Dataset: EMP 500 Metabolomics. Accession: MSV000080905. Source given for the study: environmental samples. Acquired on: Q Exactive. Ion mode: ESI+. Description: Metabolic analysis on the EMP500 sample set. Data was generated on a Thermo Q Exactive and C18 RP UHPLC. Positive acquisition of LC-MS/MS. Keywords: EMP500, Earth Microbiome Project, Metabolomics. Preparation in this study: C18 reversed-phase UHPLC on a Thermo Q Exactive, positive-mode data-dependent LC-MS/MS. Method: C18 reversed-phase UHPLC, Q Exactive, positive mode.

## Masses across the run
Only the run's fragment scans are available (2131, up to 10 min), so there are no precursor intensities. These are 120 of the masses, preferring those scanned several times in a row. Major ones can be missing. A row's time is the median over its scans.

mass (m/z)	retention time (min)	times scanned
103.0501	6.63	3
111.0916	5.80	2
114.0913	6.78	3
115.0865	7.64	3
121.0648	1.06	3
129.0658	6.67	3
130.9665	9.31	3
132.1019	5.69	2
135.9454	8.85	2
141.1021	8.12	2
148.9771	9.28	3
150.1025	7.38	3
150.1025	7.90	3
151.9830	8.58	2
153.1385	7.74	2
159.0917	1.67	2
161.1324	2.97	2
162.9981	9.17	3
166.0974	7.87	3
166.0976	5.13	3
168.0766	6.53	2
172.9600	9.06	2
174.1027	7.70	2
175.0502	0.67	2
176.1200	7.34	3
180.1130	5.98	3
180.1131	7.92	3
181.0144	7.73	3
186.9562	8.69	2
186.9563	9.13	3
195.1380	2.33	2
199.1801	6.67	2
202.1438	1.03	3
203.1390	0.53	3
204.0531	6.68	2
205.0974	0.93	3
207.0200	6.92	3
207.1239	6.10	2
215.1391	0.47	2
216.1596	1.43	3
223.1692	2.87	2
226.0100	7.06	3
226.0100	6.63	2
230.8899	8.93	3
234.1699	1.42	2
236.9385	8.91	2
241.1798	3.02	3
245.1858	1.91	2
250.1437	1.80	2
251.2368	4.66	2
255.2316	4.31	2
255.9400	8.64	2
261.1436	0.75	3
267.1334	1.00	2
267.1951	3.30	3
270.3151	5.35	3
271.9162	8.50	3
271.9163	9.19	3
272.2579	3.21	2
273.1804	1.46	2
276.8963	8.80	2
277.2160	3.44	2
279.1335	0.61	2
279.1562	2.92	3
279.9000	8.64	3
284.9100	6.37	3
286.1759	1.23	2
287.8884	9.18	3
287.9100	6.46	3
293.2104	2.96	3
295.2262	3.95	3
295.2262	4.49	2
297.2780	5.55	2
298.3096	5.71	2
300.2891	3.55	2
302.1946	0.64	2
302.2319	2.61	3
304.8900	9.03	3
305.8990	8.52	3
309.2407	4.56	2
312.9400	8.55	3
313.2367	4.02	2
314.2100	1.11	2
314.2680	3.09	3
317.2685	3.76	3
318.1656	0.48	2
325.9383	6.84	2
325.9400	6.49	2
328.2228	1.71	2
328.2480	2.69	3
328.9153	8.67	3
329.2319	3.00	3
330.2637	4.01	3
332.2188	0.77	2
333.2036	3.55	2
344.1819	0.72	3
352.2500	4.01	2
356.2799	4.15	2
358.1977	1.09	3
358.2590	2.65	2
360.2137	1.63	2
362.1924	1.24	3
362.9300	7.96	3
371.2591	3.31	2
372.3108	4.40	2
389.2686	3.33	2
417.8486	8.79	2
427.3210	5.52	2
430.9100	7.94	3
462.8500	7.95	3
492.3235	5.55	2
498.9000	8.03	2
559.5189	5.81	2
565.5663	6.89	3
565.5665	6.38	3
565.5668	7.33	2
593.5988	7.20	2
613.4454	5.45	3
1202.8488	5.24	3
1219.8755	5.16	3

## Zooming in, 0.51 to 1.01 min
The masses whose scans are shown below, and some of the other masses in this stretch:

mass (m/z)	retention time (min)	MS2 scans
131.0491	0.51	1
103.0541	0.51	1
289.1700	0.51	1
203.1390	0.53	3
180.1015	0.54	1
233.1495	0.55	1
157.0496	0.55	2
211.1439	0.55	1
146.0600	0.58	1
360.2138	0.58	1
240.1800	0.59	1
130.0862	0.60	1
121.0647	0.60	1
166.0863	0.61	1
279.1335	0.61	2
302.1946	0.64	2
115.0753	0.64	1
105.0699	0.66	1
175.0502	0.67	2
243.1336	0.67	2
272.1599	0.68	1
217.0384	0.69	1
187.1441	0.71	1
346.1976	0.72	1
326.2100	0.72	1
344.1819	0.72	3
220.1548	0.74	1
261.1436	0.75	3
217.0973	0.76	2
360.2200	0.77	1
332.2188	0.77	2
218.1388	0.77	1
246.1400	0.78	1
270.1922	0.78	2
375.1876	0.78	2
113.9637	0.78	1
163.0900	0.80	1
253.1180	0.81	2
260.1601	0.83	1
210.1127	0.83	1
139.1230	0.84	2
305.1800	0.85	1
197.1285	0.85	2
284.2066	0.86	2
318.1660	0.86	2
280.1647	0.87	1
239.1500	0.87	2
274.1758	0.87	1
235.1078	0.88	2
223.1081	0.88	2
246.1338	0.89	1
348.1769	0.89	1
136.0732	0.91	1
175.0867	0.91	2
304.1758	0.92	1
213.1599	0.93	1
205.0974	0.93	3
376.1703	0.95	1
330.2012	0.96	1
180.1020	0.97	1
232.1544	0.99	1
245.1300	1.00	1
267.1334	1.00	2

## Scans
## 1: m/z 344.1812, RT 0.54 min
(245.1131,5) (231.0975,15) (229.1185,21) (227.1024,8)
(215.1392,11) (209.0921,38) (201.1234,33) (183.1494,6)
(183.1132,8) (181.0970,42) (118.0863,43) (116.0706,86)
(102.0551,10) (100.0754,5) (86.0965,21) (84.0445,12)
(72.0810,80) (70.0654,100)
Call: Likely formula C15H25N3O6 ([M+H]+, ion C15H26N3O6+). Estimated probability 0.97.
Peak assignments:
  70.0654 C4H8N+
  72.0810 C4H10N+
  84.0445 C4H6NO+
  86.0965 C5H12N+
  100.0754 C5H10NO+
  102.0551 C4H8NO2+
  116.0706 C5H10NO2+
  118.0863 C5H12NO2+
  181.0970 C9H13N2O2+
  183.1132 C9H15N2O2+
  183.1494 C10H19N2O+
  201.1234 C9H17N2O3+
  209.0921 C10H13N2O3+
  215.1392 C10H19N2O3+
  227.1024 C10H15N2O4+
  229.1185 C10H17N2O4+
  231.0975 C9H15N2O5+
  245.1131 C10H17N2O5+ (C5H9NO lost)

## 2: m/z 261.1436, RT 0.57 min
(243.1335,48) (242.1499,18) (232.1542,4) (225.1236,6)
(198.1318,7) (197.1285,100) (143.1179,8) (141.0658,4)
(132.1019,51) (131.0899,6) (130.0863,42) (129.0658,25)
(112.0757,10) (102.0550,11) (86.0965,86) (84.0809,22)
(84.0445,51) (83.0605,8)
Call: Likely formula C11H20N2O5 ([M+H]+, ion C11H21N2O5+). Estimated probability 0.96.
Chance of each structure for C11H20N2O5 [M+H]+:
  glutamylisoleucine, CCC(C)C(NC(=O)C(N)CCC(=O)O)C(=O)O (43%)
  Glu-Leu, CC(C)CC(NC(=O)C(N)CCC(=O)O)C(=O)O (3%)
  gamma-Glu-Ile, CCC(C)C(NC(=O)CCC(N)C(=O)O)C(=O)O (3%)
  something else (51%)
Peak assignments:
  83.0605 C4H7N2+
  84.0445 C4H6NO+
  84.0809 C5H10N+
  86.0965 C5H12N+
  102.0550 C4H8NO2+
  112.0757 C6H10NO+
  129.0658 C5H9N2O2+
  130.0863 C6H12NO2+
  132.1019 C6H14NO2+
  141.0658 C6H9N2O2+
  143.1179 C7H15N2O+
  197.1285 C10H17N2O2+ (CH2O2 + H2O lost)
  225.1236 C11H17N2O3+ (2 H2O lost)
  243.1335 C11H19N2O4+ (H2O lost)

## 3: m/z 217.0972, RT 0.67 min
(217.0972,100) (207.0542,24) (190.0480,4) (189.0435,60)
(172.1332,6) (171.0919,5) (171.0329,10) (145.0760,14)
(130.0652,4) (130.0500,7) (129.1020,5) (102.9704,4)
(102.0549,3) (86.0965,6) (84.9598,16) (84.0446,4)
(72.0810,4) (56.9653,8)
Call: Tentative composition C12H13N2O2+.

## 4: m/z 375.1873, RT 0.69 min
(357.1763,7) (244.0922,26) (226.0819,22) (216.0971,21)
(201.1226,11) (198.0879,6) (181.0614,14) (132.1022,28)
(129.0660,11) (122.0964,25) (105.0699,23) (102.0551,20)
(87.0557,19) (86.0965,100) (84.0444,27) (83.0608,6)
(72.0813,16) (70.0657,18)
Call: Likely formula C15H26N4O7 ([M+H]+, ion C15H27N4O7+). Estimated probability 0.96.
Chance of each structure for C15H26N4O7 [M+H]+:
  Asn-Glu-Ile, CCC(C)C(NC(=O)C(CCC(=O)O)NC(=O)C(N)CC(N)=O)C(=O)O (9%)
  Asn-Glu-Leu, CC(C)CC(NC(=O)C(CCC(=O)O)NC(=O)C(N)CC(N)=O)C(=O)O (6%)
  something else (85%)
Peak assignments:
  70.0657 C4H8N+
  72.0813 C4H10N+
  83.0608 C4H7N2+
  84.0444 C4H6NO+
  86.0965 C5H12N+
  87.0557 C3H7N2O+
  102.0551 C4H8NO2+
  105.0699 C8H9+
  122.0964 C8H12N+
  129.0660 C5H9N2O2+
  132.1022 C6H14NO2+
  181.0614 C8H9N2O3+
  198.0879 C8H12N3O3+
  201.1226 C9H17N2O3+
  216.0971 C8H14N3O4+
  226.0819 C9H12N3O4+
  244.0922 C9H14N3O5+
  357.1763 C15H25N4O6+ (H2O lost)

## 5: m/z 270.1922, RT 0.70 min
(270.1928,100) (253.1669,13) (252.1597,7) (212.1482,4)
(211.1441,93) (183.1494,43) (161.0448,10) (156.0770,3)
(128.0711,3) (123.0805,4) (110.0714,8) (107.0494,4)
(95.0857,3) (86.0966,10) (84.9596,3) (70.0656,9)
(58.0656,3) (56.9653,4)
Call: Likely formula C12H23N5O2 ([M+H]+, ion C12H24N5O2+). Estimated probability 0.95.
Chance of each structure for C12H23N5O2 [M+H]+:
  cyclo(L-Leu-Arg), CC(C)CC1NC(=O)C(CCCNC(=N)N)NC1=O (39%)
  CCC(C)C1NC(=O)C(CCCNC(=N)N)NC1=O (in silico) (4%)
  something else (57%)
Peak assignments:
  70.0656 C4H8N+
  86.0966 C5H12N+
  110.0714 C5H8N3+
  123.0805 C8H11O+
  183.1494 C10H19N2O+ (C2H5N3O lost)
  211.1441 C11H19N2O2+ (CH5N3 lost)
  253.1669 C12H21N4O2+ (NH3 lost)
  270.1928 C12H24N5O2+ (precursor)

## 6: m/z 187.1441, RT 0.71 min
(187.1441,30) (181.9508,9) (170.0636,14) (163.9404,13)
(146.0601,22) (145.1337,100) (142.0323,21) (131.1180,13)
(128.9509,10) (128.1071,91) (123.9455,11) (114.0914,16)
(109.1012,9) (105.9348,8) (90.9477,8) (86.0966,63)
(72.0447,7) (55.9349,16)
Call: Likely N-(5-acetamidopentyl)acetamide, CC(=O)NCCCCCNC(C)=O (C9H18N2O2, [M+H]+). Estimated probability 0.71. Likely class: Carboxylic acids and derivatives.
Chance of each structure for C9H18N2O2 [M+H]+:
  N-(5-acetamidopentyl)acetamide, CC(=O)NCCCCCNC(C)=O (71%)
  something else (29%)
Peak assignments:
  72.0447 C3H6NO+
  86.0966 C5H12N+
  109.1012 C8H13+ (CH6N2O2 lost)
  114.0914 C6H12NO+ (piece *CCCCNC(C)=O)
  128.1071 C7H14NO+ (piece *CCCCCNC(C)=O)
  131.1180 C6H15N2O+ (C3H4O lost)
  145.1337 C7H17N2O+ (C2H2O lost)
  187.1441 C9H19N2O2+ (precursor)

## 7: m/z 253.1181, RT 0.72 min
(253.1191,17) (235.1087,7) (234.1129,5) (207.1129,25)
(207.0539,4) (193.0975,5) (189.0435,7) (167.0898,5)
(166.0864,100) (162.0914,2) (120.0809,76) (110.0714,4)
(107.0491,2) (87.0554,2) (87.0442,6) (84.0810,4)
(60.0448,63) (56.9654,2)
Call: [M+H]+ of C12H16N2O4. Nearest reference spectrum Ser-phe, NC(CO)C(=O)NC(Cc1ccccc1)C(=O)O; the fit is partial, so an isomer is as likely.
Peak assignments:
  60.0448 C2H6NO+
  84.0810 C5H10N+
  87.0554 C3H7N2O+
  120.0809 C8H10N+
  162.0914 C10H12NO+ (C2H5NO3 lost)
  166.0864 C9H12NO2+ (C3H5NO2 lost)
  207.1129 C11H15N2O2+ (CH2O2 lost)
  235.1087 C12H15N2O3+ (H2O lost)
  253.1191 C12H17N2O4+ (precursor)

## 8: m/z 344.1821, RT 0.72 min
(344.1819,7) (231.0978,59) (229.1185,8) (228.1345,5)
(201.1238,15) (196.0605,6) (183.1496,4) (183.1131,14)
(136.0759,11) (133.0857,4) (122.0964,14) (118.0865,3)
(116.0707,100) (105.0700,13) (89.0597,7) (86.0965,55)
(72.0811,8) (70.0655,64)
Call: Likely formula C15H25N3O6 ([M+H]+, ion C15H26N3O6+). Estimated probability 0.96. Likely class: Polypeptides.
Chance of each structure for C15H25N3O6 [M+H]+:
  Ile-Asp-Pro, CCC(C)C(N)C(=O)NC(CC(=O)O)C(=O)N1CCCC1C(=O)O (49%)
  Leu-Asp-Pro, CC(C)CC(N)C(=O)NC(CC(=O)O)C(=O)N1CCCC1C(=O)O (11%)
  something else (40%)
Peak assignments:
  70.0655 C4H8N+
  72.0811 C4H10N+
  86.0965 C5H12N+
  89.0597 C4H9O2+
  105.0700 C8H9+
  116.0707 C5H10NO2+
  122.0964 C8H12N+
  136.0759 C8H10NO+
  183.1131 C9H15N2O2+
  183.1496 C10H19N2O+
  196.0605 C9H10NO4+
  201.1238 C9H17N2O3+
  228.1345 C10H18N3O3+
  229.1185 C10H17N2O4+
  231.0978 C9H15N2O5+
  344.1819 C15H26N3O6+ (precursor)

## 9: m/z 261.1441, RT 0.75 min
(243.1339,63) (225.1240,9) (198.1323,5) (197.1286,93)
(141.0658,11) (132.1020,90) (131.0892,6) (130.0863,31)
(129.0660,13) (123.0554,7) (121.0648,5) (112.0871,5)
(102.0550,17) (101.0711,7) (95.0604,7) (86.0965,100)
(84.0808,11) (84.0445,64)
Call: Likely formula C11H20N2O5 ([M+H]+, ion C11H21N2O5+). Estimated probability 0.96. Likely class: Carboxylic acids and derivatives.
Chance of each structure for C11H20N2O5 [M+H]+:
  Glu-Leu, CC(C)CC(NC(=O)C(N)CCC(=O)O)C(=O)O (50%)
  glutamylisoleucine, CCC(C)C(NC(=O)C(N)CCC(=O)O)C(=O)O (4%)
  something else (46%)
Peak assignments:
  84.0445 C4H6NO+
  84.0808 C5H10N+
  86.0965 C5H12N+
  95.0604 C5H7N2+
  101.0711 C4H9N2O+
  102.0550 C4H8NO2+
  121.0648 C8H9O+
  123.0554 C6H7N2O+
  129.0660 C5H9N2O2+
  130.0863 C6H12NO2+
  132.1020 C6H14NO2+
  141.0658 C6H9N2O2+
  197.1286 C10H17N2O2+ (CH2O2 + H2O lost)
  225.1240 C11H17N2O3+ (2 H2O lost)
  243.1339 C11H19N2O4+ (H2O lost)

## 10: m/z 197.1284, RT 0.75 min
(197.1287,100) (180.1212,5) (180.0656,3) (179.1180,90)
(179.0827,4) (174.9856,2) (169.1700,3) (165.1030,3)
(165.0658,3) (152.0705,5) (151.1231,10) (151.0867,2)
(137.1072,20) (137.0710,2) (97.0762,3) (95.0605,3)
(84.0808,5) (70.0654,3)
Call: Ion formula C10H17N2O2+; adduct and structure open. Estimated probability 1.00.
Peak assignments:
  84.0808 C5H10N+
  137.1072 C8H13N2+ (C2H4O2 lost)
  151.1231 C9H15N2+ (CH2O2 lost)
  152.0705 C8H10NO2+ (C2H7N lost)
  179.1180 C10H15N2O+ (H2O lost)
  197.1287 C10H17N2O2+ (precursor)

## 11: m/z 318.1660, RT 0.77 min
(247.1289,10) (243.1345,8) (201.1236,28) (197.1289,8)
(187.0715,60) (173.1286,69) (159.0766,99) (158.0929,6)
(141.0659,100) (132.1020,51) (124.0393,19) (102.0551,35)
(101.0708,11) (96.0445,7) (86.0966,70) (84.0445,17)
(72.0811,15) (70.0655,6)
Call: Likely formula C13H23N3O6 ([M+H]+, ion C13H24N3O6+). Estimated probability 0.99.
Peak assignments:
  70.0655 C4H8N+
  72.0811 C4H10N+
  84.0445 C4H6NO+
  86.0966 C5H12N+
  96.0445 C5H6NO+
  101.0708 C4H9N2O+
  102.0551 C4H8NO2+
  124.0393 C6H6NO2+
  132.1020 C6H14NO2+
  141.0659 C6H9N2O2+
  158.0929 C6H12N3O2+
  159.0766 C6H11N2O3+
  173.1286 C8H17N2O2+
  187.0715 C7H11N2O4+
  197.1289 C10H17N2O2+
  201.1236 C9H17N2O3+
  243.1345 C11H19N2O4+ (C2H5NO2 lost)
  247.1289 C10H19N2O5+ (C3H5NO lost)

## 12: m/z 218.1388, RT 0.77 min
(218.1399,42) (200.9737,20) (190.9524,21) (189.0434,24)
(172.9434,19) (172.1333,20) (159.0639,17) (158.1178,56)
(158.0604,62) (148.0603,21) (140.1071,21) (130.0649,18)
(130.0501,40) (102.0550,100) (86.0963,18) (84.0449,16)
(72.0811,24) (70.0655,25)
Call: Ion formula C10H20NO4+; adduct and structure open. Estimated probability 1.00.
Peak assignments:
  70.0655 C4H8N+
  72.0811 C4H10N+
  84.0449 C4H6NO+
  86.0963 C5H12N+
  102.0550 C4H8NO2+
  130.0501 C5H8NO3+ (C5H12O lost)
  130.0649 C9H8N+
  140.1071 C8H14NO+ (C2H6O3 lost)
  148.0603 C5H10NO4+ (C5H10 lost)
  158.1178 C8H16NO2+ (C2H4O2 lost)
  172.1333 C9H18NO2+ (CH2O2 lost)
  218.1399 C10H20NO4+ (precursor)

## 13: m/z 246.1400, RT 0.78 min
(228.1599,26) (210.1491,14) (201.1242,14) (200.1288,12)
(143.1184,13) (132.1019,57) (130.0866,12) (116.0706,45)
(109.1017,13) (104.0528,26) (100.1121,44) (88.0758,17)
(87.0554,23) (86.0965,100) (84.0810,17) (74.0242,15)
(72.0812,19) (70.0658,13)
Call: Low-mass fragments fit 143.1184 C7H15N2O+, 87.0554 C3H7N2O+.

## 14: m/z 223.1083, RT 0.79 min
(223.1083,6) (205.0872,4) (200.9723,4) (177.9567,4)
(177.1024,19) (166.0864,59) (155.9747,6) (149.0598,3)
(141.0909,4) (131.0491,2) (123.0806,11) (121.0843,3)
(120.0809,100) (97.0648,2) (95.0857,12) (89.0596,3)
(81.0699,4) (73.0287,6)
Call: Tentative: Glycyl-L-phenylalanine (C11H14N2O3, [M+H]+), NCC(=O)NC(Cc1ccccc1)C(=O)O, or a close isomer.
Peak assignments:
  120.0809 C8H10N+
  131.0491 C9H7O+ (C2H8N2O2 lost)
  149.0598 C9H9O2+ (C2H6N2O lost)
  166.0864 C9H12NO2+ (C2H3NO lost)
  177.1024 C10H13N2O+ (CH2O2 lost)
  223.1083 C11H15N2O3+ (precursor)

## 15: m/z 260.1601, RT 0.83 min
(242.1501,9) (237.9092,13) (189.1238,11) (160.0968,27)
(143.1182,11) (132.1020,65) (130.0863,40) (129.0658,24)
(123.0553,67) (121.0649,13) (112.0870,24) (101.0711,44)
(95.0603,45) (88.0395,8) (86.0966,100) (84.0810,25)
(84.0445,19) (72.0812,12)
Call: Likely formula C11H21N3O4 ([M+H]+, ion C11H22N3O4+). Estimated probability 0.99.
Peak assignments:
  72.0812 C4H10N+
  84.0445 C4H6NO+
  84.0810 C5H10N+
  86.0966 C5H12N+
  88.0395 C3H6NO2+
  95.0603 C5H7N2+
  101.0711 C4H9N2O+
  112.0870 C5H10N3+
  121.0649 C8H9O+
  123.0553 C6H7N2O+
  129.0658 C5H9N2O2+
  130.0863 C6H12NO2+
  132.1020 C6H14NO2+
  143.1182 C7H15N2O+
  160.0968 C7H14NO3+
  189.1238 C8H17N2O3+ (C3H5NO lost)
  242.1501 C11H20N3O3+ (H2O lost)

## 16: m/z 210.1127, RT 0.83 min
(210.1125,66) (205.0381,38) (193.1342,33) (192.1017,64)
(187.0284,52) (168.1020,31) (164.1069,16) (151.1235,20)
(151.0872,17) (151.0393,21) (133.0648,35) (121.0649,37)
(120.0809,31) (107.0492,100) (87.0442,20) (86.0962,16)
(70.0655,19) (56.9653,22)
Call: Ion formula C11H16NO3+; adduct and structure open. Estimated probability 0.98.
Peak assignments:
  70.0655 C4H8N+
  86.0962 C5H12N+
  87.0442 C4H7O2+
  107.0492 C7H7O+
  120.0809 C8H10N+ (C3H6O3 lost)
  121.0649 C8H9O+ (C3H7NO2 lost)
  133.0648 C9H9O+ (C2H7NO2 lost)
  151.0393 C8H7O3+ (C3H9N lost)
  164.1069 C10H14NO+ (CH2O2 lost)
  168.1020 C9H14NO2+ (C2H2O lost)
  192.1017 C11H14NO2+ (H2O lost)
  210.1125 C11H16NO3+ (precursor)

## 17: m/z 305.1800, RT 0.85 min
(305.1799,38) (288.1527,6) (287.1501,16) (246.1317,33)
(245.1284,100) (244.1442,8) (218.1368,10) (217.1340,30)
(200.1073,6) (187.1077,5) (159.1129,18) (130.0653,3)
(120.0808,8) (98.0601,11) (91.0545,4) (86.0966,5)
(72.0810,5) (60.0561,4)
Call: [M+H]+ of C15H21N5O2; probably N=C(N)NCCCC1NC(=O)C(Cc2ccccc2)NC1=O or a near isomer. What was isolated is the M+1 isotope of that ion. Estimated probability 0.70.

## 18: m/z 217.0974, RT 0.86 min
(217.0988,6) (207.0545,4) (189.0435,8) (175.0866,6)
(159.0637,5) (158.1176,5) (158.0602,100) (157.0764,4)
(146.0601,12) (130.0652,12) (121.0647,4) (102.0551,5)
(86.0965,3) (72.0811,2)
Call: Ion formula C12H13N2O2+; adduct and structure open. Estimated probability 1.00.
Chance of each structure:
  Bacilsubteramide A, CC(=O)NCCC1(O)C(=O)Nc2ccccc21 as [M+H-H2O]+ (17%)
  CC(=O)NCC=C1C(=O)Nc2ccccc21 as [M+H]+ (in silico) (3%)
  something else (80%)
Peak assignments:
  102.0551 C4H8NO2+
  130.0652 C9H8N+ (C3H5NO2 lost)
  146.0601 C9H8NO+ (C3H5NO lost)
  158.0602 C10H8NO+ (C2H5NO lost)
  175.0866 C10H11N2O+ (C2H2O lost)
  217.0988 C12H13N2O2+ (precursor)

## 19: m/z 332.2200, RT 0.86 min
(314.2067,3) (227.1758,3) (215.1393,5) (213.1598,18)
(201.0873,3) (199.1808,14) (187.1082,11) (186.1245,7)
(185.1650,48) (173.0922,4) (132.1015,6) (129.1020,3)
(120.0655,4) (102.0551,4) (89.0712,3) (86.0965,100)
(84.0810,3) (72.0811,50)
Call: Likely formula C15H29N3O5 ([M+H]+, ion C15H30N3O5+). Estimated probability 0.98.
Chance of each structure for C15H29N3O5 [M+H]+:
  Leu-Val-Thr, CC(C)CC(N)C(=O)NC(C(=O)NC(C(=O)O)C(C)O)C(C)C (9%)
  Ile-Val-Thr, CCC(C)C(N)C(=O)NC(C(=O)NC(C(=O)O)C(C)O)C(C)C (3%)
  something else (88%)
Peak assignments:
  72.0811 C4H10N+
  86.0965 C5H12N+
  132.1015 C6H14NO2+
  185.1650 C10H21N2O+
  186.1245 C8H16N3O2+
  187.1082 C8H15N2O3+
  199.1808 C11H23N2O+
  213.1598 C11H21N2O2+
  215.1393 C10H19N2O3+

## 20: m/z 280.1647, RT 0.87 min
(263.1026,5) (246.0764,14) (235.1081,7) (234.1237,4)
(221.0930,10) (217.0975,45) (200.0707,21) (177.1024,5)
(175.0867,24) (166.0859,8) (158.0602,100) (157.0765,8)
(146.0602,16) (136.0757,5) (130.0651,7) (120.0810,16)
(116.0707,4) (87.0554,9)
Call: Low-mass fragments fit 130.0651 C9H8N+, 120.0810 C8H10N+, 87.0554 C3H7N2O+. Commonly read as 120.0810 (phenylalanine immonium), though other structures fit.

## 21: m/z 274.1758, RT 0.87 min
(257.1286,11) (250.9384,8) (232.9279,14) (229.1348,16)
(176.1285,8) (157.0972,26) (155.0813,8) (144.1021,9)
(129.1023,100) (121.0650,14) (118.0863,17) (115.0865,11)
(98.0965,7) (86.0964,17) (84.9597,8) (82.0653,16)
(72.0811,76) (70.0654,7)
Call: Likely formula C12H23N3O4 ([M+H]+, ion C12H24N3O4+). Estimated probability 0.99.
Chance of each structure for C12H23N3O4 [M+H]+:
  Gly-Val-Val, CC(C)C(NC(=O)C(NC(=O)CN)C(C)C)C(=O)O (36%)
  Val-Gly-Val, CC(C)C(N)C(=O)NCC(=O)NC(C(=O)O)C(C)C (5%)
  something else (59%)
Peak assignments:
  70.0654 C4H8N+
  72.0811 C4H10N+
  82.0653 C5H8N+
  86.0964 C5H12N+
  98.0965 C6H12N+
  115.0865 C5H11N2O+
  118.0863 C5H12NO2+
  121.0650 C8H9O+
  129.1023 C6H13N2O+
  144.1021 C7H14NO2+
  155.0813 C7H11N2O2+
  157.0972 C7H13N2O2+
  176.1285 C8H18NO3+ (C4H6N2O lost)

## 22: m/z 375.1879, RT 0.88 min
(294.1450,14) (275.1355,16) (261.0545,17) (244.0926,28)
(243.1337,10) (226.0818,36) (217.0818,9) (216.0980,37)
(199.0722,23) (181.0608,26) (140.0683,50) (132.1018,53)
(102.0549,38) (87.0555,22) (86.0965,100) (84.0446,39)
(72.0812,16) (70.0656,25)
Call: Likely formula C15H26N4O7 ([M+H]+, ion C15H27N4O7+). Estimated probability 0.95. Likely class: Polypeptides.
Peak assignments:
  70.0656 C4H8N+
  72.0812 C4H10N+
  84.0446 C4H6NO+
  86.0965 C5H12N+
  87.0555 C3H7N2O+
  102.0549 C4H8NO2+
  132.1018 C6H14NO2+
  181.0608 C8H9N2O3+
  199.0722 C8H11N2O4+
  216.0980 C8H14N3O4+
  217.0818 C8H13N2O5+
  226.0818 C9H12N3O4+
  243.1337 C11H19N2O4+
  244.0926 C9H14N3O5+
  275.1355 C10H19N4O5+
  294.1450 C14H20N3O4+

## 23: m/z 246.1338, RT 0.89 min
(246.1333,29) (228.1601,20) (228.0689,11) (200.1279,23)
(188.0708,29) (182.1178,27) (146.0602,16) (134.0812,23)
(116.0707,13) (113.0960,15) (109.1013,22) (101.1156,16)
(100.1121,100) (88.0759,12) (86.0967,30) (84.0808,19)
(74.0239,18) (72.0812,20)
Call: Ion formula C11H20NO5+; adduct and structure open. Estimated probability 0.99.
Peak assignments:
  72.0812 C4H10N+
  74.0239 C2H4NO2+
  84.0808 C5H10N+
  86.0967 C5H12N+
  88.0759 C4H10NO+
  100.1121 C6H14N+
  109.1013 C8H13+
  113.0960 C7H13O+
  116.0707 C5H10NO2+
  134.0812 C5H12NO3+
  146.0602 C9H8NO+
  182.1178 C10H16NO2+ (CH2O2 + H2O lost)
  200.1279 C10H18NO3+ (CH2O2 lost)
  246.1333 C11H20NO5+ (precursor)

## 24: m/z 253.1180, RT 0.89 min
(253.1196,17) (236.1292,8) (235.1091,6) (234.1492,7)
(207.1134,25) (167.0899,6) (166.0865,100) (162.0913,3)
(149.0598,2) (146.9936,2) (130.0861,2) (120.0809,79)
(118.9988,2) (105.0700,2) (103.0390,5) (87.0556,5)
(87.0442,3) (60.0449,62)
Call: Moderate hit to Ser-phe, NC(CO)C(=O)NC(Cc1ccccc1)C(=O)O; C12H16N2O4 as [M+H]+. The formula is firmer than the structure.
Peak assignments:
  60.0449 C2H6NO+
  87.0556 C3H7N2O+
  105.0700 C8H9+
  120.0809 C8H10N+
  130.0861 C6H12NO2+
  149.0598 C9H9O2+
  162.0913 C10H12NO+ (C2H5NO3 lost)
  166.0865 C9H12NO2+ (C3H5NO2 lost)
  207.1134 C11H15N2O2+ (CH2O2 lost)
  235.1091 C12H15N2O3+ (H2O lost)
  253.1196 C12H17N2O4+ (precursor)

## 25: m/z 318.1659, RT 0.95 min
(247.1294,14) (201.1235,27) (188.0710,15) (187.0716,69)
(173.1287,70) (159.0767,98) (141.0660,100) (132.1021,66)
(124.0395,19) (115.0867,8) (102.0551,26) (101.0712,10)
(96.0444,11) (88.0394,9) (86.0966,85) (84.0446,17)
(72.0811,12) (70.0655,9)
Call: Likely formula C13H23N3O6 ([M+H]+, ion C13H24N3O6+). Estimated probability 1.00.
Peak assignments:
  70.0655 C4H8N+
  72.0811 C4H10N+
  84.0446 C4H6NO+
  86.0966 C5H12N+
  88.0394 C3H6NO2+
  96.0444 C5H6NO+
  101.0712 C4H9N2O+
  102.0551 C4H8NO2+
  115.0867 C5H11N2O+
  124.0395 C6H6NO2+
  132.1021 C6H14NO2+
  141.0660 C6H9N2O2+
  159.0767 C6H11N2O3+
  173.1287 C8H17N2O2+
  187.0716 C7H11N2O4+
  188.0710 C11H10NO2+
  201.1235 C9H17N2O3+
  247.1294 C10H19N2O5+ (C3H5NO lost)

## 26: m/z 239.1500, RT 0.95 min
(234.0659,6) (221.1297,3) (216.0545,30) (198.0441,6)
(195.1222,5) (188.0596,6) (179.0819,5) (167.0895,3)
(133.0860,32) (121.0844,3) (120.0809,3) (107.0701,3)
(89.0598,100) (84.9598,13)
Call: Ion formula C10H23O6+; adduct and structure open. Possibly formed in the source. Estimated probability 1.00.
Peak assignments:
  89.0598 C4H9O2+
  133.0860 C6H13O3+
  195.1222 C8H19O5+ (C2H4O lost)

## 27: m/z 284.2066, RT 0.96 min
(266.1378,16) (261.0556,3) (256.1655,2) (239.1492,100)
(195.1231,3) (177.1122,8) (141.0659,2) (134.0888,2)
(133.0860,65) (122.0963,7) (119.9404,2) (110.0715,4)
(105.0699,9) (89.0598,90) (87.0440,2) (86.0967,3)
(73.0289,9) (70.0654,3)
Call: Likely formula C12H26O6 ([M+NH4]+, ion C12H30NO6+). Estimated probability 0.90.
Chance of each structure for C12H26O6 [M+NH4]+:
  3,6,9,12,15-Pentaoxaheptadecan-1-ol, CCOCCOCCOCCOCCOCCO (54%)
  something else (46%)
Peak assignments:
  73.0289 C3H5O2+
  89.0598 C4H9O2+
  105.0699 C8H9+
  133.0860 C6H13O3+
  239.1492 C10H23O6+ (C2H7N lost)

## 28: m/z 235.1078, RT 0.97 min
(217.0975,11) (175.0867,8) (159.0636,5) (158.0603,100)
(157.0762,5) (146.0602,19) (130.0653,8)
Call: Ion formula C12H15N2O3+; adduct and structure open. Estimated probability 1.00. Likely class: Indoles and derivatives.
Peak assignments:
  130.0653 C9H8N+
  146.0602 C9H8NO+ (C3H7NO2 lost)
  157.0762 C10H9N2+ (C2H6O3 lost)
  158.0603 C10H8NO+ (C2H7NO2 lost)
  175.0867 C10H11N2O+ (C2H4O2 lost)
  217.0975 C12H13N2O2+ (H2O lost)

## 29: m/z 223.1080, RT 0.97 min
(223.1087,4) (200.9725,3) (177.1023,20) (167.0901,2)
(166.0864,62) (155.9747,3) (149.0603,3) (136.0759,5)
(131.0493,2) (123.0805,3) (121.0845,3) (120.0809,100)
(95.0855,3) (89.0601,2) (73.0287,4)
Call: Glycyl-L-phenylalanine, C11H14N2O3, [M+H]+, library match (level 2). SMILES C(c1ccccc1)C(NC(=O)CN)C(=O)O Regioisomers cannot be ruled out by MS2.
Peak assignments:
  120.0809 C8H10N+ phenylalanine immonium
  131.0493 C9H7O+ (C2H8N2O2 lost)
  149.0603 C9H9O2+ (piece *C(Cc1ccccc1)C(=O)O)
  166.0864 C9H12NO2+ (piece *NC(Cc1ccccc1)C(=O)O)
  177.1023 C10H13N2O+ (CH2O2 lost)
  223.1087 C11H15N2O3+ (precursor)

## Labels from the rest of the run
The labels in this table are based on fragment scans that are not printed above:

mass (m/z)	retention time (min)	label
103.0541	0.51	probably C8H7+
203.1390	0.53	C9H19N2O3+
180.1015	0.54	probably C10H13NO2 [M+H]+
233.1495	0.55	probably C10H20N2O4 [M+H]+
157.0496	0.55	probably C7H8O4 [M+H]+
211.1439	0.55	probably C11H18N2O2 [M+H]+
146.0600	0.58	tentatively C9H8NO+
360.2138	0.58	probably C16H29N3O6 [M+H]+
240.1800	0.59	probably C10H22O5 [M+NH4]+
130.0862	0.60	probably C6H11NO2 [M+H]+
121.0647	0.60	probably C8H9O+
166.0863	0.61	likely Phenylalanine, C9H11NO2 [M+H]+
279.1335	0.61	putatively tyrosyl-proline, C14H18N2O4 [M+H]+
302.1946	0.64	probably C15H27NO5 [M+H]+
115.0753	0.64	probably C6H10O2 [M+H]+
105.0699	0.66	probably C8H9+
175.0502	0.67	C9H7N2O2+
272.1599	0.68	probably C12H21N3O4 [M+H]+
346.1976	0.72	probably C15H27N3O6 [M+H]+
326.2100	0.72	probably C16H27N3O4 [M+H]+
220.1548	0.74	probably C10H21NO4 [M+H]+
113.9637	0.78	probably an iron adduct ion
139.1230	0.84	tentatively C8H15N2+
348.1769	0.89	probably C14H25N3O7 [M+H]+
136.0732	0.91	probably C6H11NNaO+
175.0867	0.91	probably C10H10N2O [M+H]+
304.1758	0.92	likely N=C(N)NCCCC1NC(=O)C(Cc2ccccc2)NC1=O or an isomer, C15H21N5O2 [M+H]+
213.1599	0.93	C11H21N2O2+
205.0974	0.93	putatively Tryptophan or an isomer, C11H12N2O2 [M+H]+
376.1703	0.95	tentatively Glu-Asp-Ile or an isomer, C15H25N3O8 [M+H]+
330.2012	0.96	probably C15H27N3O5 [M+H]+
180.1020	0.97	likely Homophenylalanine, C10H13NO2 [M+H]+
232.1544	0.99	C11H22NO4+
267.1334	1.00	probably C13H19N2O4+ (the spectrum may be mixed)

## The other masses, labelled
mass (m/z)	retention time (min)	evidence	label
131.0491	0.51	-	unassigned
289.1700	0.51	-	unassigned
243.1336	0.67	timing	probably [M+H-H2O]+ of the molecule that gives 261.1436 (C11H20N2O5)
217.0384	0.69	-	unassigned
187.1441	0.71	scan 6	likely N-(5-acetamidopentyl)acetamide, C9H18N2O2 [M+H]+
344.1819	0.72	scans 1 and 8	probably C15H25N3O6 [M+H]+
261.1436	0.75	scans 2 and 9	probably C11H20N2O5 [M+H]+
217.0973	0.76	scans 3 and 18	tentatively C12H13N2O2+
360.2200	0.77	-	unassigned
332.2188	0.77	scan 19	probably C15H29N3O5 [M+H]+
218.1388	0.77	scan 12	C10H20NO4+
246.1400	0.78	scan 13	unassigned
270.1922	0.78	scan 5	probably C12H23N5O2 [M+H]+
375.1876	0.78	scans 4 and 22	probably C15H26N4O7 [M+H]+
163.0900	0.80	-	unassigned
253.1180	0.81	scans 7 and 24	tentatively Ser-phe or an isomer, C12H16N2O4 [M+H]+
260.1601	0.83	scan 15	probably C11H21N3O4 [M+H]+
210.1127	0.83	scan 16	C11H16NO3+
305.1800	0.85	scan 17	perhaps an isotope peak of C15H22N5O2+
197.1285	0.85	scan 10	C10H17N2O2+
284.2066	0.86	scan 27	probably C12H26O6 [M+NH4]+
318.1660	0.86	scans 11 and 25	probably C13H23N3O6 [M+H]+
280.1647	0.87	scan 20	unassigned
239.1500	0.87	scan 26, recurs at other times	C10H23O6+ (perhaps background, or a peak's tail)
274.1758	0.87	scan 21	probably C12H23N3O4 [M+H]+
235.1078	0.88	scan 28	C12H15N2O3+
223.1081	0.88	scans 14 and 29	putatively Glycyl-L-phenylalanine, C11H14N2O3 [M+H]+
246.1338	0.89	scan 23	C11H20NO5+
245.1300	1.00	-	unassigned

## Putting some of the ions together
- At 0.75 min, 2 masses probably come from one molecule, C11H20N2O5: 261.1436 [M+H]+ and 243.1336 [M+H-H2O]+.